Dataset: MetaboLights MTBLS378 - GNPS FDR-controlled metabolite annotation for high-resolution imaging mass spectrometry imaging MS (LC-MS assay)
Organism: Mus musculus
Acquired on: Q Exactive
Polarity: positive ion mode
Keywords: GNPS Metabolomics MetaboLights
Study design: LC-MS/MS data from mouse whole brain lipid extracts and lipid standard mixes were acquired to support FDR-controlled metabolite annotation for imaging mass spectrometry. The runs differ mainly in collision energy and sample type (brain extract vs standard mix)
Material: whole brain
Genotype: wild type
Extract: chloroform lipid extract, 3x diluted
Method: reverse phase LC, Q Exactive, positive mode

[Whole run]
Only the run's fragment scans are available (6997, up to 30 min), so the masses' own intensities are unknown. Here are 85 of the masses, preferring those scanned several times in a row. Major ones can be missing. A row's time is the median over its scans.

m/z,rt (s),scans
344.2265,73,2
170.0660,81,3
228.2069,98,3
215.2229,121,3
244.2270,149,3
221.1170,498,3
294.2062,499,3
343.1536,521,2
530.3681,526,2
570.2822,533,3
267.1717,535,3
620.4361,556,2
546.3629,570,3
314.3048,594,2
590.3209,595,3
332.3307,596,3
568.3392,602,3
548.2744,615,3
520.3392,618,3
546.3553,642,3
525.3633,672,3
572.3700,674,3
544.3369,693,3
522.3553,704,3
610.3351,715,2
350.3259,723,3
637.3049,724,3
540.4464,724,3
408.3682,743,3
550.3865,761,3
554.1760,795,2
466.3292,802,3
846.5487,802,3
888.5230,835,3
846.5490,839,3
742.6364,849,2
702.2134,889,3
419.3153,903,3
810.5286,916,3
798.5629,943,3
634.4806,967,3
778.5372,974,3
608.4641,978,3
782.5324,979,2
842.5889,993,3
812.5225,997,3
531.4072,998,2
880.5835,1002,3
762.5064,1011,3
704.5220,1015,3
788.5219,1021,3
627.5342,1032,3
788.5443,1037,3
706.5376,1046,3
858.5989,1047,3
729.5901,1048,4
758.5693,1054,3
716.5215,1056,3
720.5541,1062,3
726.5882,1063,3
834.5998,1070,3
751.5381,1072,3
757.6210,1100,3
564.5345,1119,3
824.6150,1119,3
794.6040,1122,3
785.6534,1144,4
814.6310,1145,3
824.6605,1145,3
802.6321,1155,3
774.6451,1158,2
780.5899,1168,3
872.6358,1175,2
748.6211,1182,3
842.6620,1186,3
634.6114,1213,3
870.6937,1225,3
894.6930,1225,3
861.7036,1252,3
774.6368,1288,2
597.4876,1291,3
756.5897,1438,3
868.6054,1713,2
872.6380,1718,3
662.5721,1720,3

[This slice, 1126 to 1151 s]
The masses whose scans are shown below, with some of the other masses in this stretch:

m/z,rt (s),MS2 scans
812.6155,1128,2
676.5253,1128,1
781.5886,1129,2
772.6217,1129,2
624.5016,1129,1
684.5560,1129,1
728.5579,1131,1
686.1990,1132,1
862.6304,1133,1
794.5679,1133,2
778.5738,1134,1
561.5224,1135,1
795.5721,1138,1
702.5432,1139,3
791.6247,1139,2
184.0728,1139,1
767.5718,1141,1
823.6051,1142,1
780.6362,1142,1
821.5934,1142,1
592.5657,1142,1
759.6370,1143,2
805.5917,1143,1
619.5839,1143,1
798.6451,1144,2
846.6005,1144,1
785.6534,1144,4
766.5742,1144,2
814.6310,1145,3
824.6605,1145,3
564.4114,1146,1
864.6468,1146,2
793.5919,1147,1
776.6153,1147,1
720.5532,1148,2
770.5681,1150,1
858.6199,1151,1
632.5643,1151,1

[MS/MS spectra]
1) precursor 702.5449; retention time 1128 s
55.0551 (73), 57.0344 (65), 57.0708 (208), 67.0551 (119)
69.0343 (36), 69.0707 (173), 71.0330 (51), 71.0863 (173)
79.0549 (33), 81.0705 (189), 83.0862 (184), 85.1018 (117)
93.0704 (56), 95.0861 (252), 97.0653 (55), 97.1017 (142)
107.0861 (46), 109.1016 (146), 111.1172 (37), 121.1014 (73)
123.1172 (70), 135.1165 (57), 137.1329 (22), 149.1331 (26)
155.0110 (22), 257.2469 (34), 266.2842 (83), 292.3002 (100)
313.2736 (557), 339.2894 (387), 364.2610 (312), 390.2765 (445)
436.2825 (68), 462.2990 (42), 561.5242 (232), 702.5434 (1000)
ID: Ion formula C39H77NO7P+; adduct and structure open. (p = 1.00). Likely class: Glycerophospholipids.
Peak assignments:
  702.5434 = C39H77NO7P+ (precursor)
  561.5242 = C37H69O3+
  462.2990 = C23H45NO6P+
  436.2825 = C21H43NO6P+
  364.2610 = C22H36O4+•
  339.2894 = C21H39O3+
  292.3002 = C20H38N+
  266.2842 = C18H36N+
  149.1331 = C11H17+
  135.1165 = C10H15+
  123.1172 = C9H15+
  121.1014 = C9H13+
  111.1172 = C8H15+
  109.1016 = C8H13+
  107.0861 = C8H11+
  97.1017 = C7H13+
  97.0653 = C6H9O+
  95.0861 = C7H11+
  93.0704 = C7H9+
  85.1018 = C6H13+
  83.0862 = C6H11+
  81.0705 = C6H9+
  79.0549 = C6H7+
  71.0863 = C5H11+
  69.0707 = C5H9+
  69.0343 = C4H5O+
  67.0551 = C5H7+
  57.0708 = C4H9+
  57.0344 = C3H5O+
  55.0551 = C4H7+

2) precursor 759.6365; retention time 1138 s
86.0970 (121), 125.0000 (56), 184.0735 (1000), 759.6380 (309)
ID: SM 38:1;O2, C43H87N2O6P, [M+H]+; sphingomyelin by its class-specific fragments. Sum composition; the individual chains are not resolved.
Peak assignments:
  759.6380 = C43H88N2O6P+ (precursor)
  125.0000 = C2H6O4P+
  86.0970 = C5H12N+

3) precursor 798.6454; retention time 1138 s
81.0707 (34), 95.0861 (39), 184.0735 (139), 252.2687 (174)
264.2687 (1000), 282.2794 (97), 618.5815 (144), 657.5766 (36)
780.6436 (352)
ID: Tentatively the lipid HexCer 40:2;O3 (C46H87NO9, [M+H]+). (p = 0.89).
Peak assignments:
  282.2794 = C18H36NO+
  264.2687 = C18H34N+
  252.2687 = C17H34N+

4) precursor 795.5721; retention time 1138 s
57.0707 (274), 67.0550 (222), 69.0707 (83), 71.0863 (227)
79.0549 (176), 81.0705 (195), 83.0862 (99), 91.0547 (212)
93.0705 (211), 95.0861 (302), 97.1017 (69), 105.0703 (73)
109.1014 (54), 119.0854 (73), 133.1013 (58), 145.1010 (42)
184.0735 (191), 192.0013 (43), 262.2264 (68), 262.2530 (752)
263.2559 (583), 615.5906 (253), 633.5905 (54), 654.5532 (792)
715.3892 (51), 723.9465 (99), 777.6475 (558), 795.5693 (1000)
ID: Tentative composition C45H81NO8P+. The selected precursor is its M+1 isotope peak. (p = 0.73)

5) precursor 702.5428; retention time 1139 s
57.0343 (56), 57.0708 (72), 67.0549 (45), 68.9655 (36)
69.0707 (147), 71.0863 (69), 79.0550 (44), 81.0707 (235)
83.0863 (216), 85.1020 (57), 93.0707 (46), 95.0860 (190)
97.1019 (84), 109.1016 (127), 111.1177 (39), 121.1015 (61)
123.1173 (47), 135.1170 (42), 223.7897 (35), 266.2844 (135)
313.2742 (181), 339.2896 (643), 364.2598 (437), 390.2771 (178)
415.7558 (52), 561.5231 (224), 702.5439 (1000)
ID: Probably PE O-34:2, C39H76NO7P, as [M+H]+. (p = 0.90).
Peak assignments:
  702.5439 = C39H77NO7P+ (precursor)
  390.2771 = C20H41NO4P+
  339.2896 = C21H39O3+
  313.2742 = C19H37O3+
  266.2844 = C18H36N+
  135.1170 = C10H15+
  123.1173 = C9H15+
  121.1015 = C9H13+
  111.1177 = C8H15+
  109.1016 = C8H13+
  97.1019 = C7H13+
  95.0860 = C7H11+
  93.0707 = C7H9+
  85.1020 = C6H13+
  83.0863 = C6H11+
  81.0707 = C6H9+
  79.0550 = C6H7+
  71.0863 = C5H11+
  69.0707 = C5H9+
  67.0549 = C5H7+
  57.0708 = C4H9+
  57.0343 = C3H5O+

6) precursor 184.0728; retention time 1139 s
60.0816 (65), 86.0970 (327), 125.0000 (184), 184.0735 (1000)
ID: Ion formula C5H15NO4P+; adduct and structure open. May be an in-source fragment. (p = 1.00).
Peak assignments:
  125.0000 = C2H6O4P+
  86.0970 = C5H12N+
  60.0816 = C3H10N+

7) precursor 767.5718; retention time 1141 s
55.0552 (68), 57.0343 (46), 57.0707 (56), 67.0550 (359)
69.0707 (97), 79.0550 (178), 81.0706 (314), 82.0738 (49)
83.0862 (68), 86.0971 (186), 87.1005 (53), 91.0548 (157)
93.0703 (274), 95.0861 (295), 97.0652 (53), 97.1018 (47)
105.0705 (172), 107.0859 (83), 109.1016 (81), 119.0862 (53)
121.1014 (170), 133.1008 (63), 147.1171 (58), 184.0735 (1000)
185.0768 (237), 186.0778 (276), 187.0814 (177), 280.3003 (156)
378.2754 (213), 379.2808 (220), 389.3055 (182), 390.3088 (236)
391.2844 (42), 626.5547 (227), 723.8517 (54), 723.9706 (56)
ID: Mass differences fit C2H8NO4P to 626.5547. Low-mass fragments fit 147.1171 C11H15+, 121.1014 C9H13+, 119.0862 C9H11+, 109.1016 C8H13+, 107.0859 C8H11+, 105.0705 C8H9+, 97.0652 C6H9O+, 95.0861 C7H11+, 93.0703 C7H9+, 91.0548 C7H7+, 86.0971 C5H12N+, 83.0862 C6H11+, 81.0706 C6H9+, 79.0550 C6H7+, 69.0707 C5H9+, 67.0550 C5H7+, 57.0707 C4H9+.

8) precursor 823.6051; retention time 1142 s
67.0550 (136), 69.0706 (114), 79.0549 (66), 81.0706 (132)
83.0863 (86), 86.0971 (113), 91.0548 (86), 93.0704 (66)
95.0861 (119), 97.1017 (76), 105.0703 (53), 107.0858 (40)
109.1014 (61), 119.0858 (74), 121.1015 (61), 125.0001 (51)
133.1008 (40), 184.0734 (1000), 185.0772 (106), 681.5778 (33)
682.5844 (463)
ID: Low-mass fragments fit 121.1015 C9H13+, 119.0858 C9H11+, 109.1014 C8H13+, 105.0703 C8H9+, 97.1017 C7H13+, 95.0861 C7H11+, 93.0704 C7H9+, 91.0548 C7H7+, 86.0971 C5H12N+, 83.0863 C6H11+, 81.0706 C6H9+, 79.0549 C6H7+, 69.0706 C5H9+, 67.0550 C5H7+.

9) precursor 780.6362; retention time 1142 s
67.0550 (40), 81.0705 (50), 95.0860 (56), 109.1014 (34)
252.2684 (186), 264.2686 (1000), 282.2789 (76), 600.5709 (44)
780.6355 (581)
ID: Appears at about the same time as scan 3, and the two masses fit one molecule, C46H87NO9, as [M+H]+ there and [M+H-H2O]+ here. From this scan alone: Level 3: HexCer 18:1;O2/22:2 | C46H85NO8 | [M+H]+. Double-bond positions are not determined.
Peak assignments:
  780.6355 = C46H86NO8+ (precursor)
  264.2686 = C18H34N+
  95.0860 = C7H11+
  81.0705 = C6H9+

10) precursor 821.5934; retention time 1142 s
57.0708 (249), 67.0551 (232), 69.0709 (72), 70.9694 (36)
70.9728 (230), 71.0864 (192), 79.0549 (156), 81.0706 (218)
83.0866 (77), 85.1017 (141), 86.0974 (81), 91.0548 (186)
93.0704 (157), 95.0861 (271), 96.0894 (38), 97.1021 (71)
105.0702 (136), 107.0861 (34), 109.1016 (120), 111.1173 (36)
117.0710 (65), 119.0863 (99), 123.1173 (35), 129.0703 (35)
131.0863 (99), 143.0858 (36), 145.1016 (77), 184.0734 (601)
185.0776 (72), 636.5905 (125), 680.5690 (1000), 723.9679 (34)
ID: Low-mass fragments fit 145.1016 C11H13+, 131.0863 C10H11+, 119.0863 C9H11+, 117.0710 C9H9+, 109.1016 C8H13+, 105.0702 C8H9+, 97.1021 C7H13+, 95.0861 C7H11+, 93.0704 C7H9+, 91.0548 C7H7+, 86.0974 C5H12N+, 85.1017 C6H13+, 81.0706 C6H9+, 79.0549 C6H7+, 71.0864 C5H11+, 67.0551 C5H7+, 57.0708 C4H9+.

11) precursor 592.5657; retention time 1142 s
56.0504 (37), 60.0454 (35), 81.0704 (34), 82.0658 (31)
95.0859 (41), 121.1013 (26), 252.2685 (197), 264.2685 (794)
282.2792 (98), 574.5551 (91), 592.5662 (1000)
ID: The fragments point to ceramide: Cer 18:1;O2/20:1, C38H73NO3, [M+H]+.
Peak assignments:
  592.5662 = C38H74NO3+ (precursor)
  282.2792 = C18H36NO+
  264.2685 = C18H34N+
  95.0859 = C7H11+
  81.0704 = C6H9+
  60.0454 = C2H6NO+
  56.0504 = C3H6N+

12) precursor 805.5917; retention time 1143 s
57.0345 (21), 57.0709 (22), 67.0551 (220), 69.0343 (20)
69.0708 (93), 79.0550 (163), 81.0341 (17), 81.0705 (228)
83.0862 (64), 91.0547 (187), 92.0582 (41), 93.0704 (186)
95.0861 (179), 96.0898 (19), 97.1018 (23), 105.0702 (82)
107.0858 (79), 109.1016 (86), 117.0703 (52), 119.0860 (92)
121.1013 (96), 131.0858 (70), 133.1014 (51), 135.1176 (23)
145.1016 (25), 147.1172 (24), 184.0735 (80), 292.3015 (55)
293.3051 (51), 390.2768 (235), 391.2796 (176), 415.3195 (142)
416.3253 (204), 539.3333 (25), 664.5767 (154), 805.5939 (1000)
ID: Tentative composition C47H83NO7P+. The selected precursor is its M+1 isotope peak. (p = 0.50)

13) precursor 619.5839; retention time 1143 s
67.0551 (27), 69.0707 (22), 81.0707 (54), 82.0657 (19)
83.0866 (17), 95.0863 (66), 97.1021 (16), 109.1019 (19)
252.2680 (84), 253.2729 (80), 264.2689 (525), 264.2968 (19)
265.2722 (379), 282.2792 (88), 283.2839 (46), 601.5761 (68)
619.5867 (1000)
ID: Tentatively the lipid Cer 40:3;O2 (C40H75NO3, [M+H]+). The selected precursor is its M+1 isotope peak. (p = 0.59)

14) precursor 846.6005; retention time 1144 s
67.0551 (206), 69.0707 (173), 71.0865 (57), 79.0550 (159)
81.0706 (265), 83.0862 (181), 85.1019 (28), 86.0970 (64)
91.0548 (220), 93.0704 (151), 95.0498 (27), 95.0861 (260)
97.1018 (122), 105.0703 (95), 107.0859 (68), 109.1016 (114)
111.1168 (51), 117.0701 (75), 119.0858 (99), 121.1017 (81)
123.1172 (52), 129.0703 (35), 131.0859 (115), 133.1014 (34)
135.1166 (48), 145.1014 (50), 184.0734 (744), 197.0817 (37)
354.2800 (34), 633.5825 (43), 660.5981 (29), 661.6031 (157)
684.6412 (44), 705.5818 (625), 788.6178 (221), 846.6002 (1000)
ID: Tentative composition C49H85NO8P+. (p = 0.86).
Peak assignments:
  846.6002 = C49H85NO8P+ (precursor)
  633.5825 = C41H77O4+
  354.2800 = C24H36NO+
  197.0817 = C10H13O4+
  145.1014 = C11H13+
  135.1166 = C10H15+
  133.1014 = C10H13+
  131.0859 = C10H11+
  129.0703 = C10H9+
  123.1172 = C9H15+
  121.1017 = C9H13+
  119.0858 = C9H11+
  117.0701 = C9H9+
  111.1168 = C8H15+
  109.1016 = C8H13+
  107.0859 = C8H11+
  105.0703 = C8H9+
  97.1018 = C7H13+
  95.0861 = C7H11+
  93.0704 = C7H9+
  91.0548 = C7H7+
  86.0970 = C5H12N+
  83.0862 = C6H11+
  81.0706 = C6H9+
  79.0550 = C6H7+
  71.0865 = C5H11+
  69.0707 = C5H9+
  67.0551 = C5H7+

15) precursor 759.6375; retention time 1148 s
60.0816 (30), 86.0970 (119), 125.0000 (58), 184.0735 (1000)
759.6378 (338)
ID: SM 38:1;O2, C43H87N2O6P, [M+H]+; sphingomyelin by its class-specific fragments. Only the total of carbons and double bonds is known.
Peak assignments:
  759.6378 = C43H88N2O6P+ (precursor)
  125.0000 = C2H6O4P+
  86.0970 = C5H12N+

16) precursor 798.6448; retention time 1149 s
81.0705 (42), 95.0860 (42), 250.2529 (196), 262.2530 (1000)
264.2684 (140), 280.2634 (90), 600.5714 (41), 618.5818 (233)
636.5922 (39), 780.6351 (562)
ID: Tentatively the lipid HexCer 40:2;O3 (C46H87NO9, [M+H]+). (p = 0.58).
Peak assignments:
  780.6351 = C46H86NO8+
  618.5818 = C40H76NO3+
  262.2530 = C18H32N+
  250.2529 = C17H32N+
  95.0860 = C7H11+
  81.0705 = C6H9+

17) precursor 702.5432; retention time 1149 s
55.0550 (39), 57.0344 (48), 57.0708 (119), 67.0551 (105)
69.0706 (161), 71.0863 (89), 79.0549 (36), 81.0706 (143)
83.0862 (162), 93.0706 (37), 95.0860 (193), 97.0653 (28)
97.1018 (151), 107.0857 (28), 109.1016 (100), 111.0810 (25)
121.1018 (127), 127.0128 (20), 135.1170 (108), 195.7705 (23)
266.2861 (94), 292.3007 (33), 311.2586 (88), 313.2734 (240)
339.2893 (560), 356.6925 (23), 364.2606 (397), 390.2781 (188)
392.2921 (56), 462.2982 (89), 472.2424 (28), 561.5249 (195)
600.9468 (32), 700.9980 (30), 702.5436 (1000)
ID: Ion C39H77NO7P+, likely [M+H]+ of C39H76NO7P; structure open. (p = 0.94). Likely class: Glycerophospholipids.
Peak assignments:
  702.5436 = C39H77NO7P+ (precursor)
  561.5249 = C37H69O3+
  462.2982 = C23H45NO6P+
  390.2781 = C20H41NO4P+
  339.2893 = C21H39O3+
  311.2586 = C19H35O3+
  292.3007 = C20H38N+
  266.2861 = C18H36N+
  135.1170 = C10H15+
  121.1018 = C9H13+
  111.0810 = C7H11O+
  109.1016 = C8H13+
  107.0857 = C8H11+
  97.1018 = C7H13+
  97.0653 = C6H9O+
  95.0860 = C7H11+
  93.0706 = C7H9+
  83.0862 = C6H11+
  81.0706 = C6H9+
  79.0549 = C6H7+
  71.0863 = C5H11+
  69.0706 = C5H9+
  67.0551 = C5H7+
  57.0708 = C4H9+
  57.0344 = C3H5O+
  55.0550 = C4H7+

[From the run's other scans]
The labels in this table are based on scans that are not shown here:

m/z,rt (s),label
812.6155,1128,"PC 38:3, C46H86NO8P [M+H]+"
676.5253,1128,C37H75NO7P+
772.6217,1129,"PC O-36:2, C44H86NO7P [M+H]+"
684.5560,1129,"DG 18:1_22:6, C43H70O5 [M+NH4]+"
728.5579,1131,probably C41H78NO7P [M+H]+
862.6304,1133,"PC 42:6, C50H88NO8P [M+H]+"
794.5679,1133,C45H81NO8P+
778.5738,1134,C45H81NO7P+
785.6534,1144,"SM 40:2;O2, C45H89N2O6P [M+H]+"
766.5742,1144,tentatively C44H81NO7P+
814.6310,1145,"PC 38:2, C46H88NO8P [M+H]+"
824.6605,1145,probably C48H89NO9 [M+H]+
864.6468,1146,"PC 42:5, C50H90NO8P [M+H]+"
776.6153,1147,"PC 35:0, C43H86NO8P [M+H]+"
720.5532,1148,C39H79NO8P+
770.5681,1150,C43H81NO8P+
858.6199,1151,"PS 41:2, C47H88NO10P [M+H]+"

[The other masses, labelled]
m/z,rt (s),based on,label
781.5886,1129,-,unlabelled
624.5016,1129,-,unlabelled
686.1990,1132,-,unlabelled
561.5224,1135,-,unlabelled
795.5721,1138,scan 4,perhaps an isotope peak of C45H81NO8P+
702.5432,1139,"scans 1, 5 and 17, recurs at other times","likely PE O-34:2, C39H76NO7P [M+H]+ (perhaps background, or a peak's tail)"
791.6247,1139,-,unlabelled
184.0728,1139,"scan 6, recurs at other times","C5H15NO4P+ (perhaps background, or a peak's tail)"
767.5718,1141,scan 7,unlabelled
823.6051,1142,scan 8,unlabelled
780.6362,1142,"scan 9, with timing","HexCer 18:1;O2/22:2, C46H85NO8 [M+H]+, though it may just be [M+H-H2O]+ of the molecule that gives 798.6451 (tentatively HexCer 40:2;O3)"
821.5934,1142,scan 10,unlabelled
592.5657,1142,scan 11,"Cer 18:1;O2/20:1, C38H73NO3 [M+H]+"
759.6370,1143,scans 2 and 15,"SM 38:1;O2, C43H87N2O6P [M+H]+"
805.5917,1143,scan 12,perhaps an isotope peak of C47H83NO7P+
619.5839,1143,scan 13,perhaps an isotope peak of C40H76NO3+
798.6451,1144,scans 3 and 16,"tentatively HexCer 40:2;O3, C46H87NO9 [M+H]+"
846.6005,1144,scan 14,tentatively C49H85NO8P+
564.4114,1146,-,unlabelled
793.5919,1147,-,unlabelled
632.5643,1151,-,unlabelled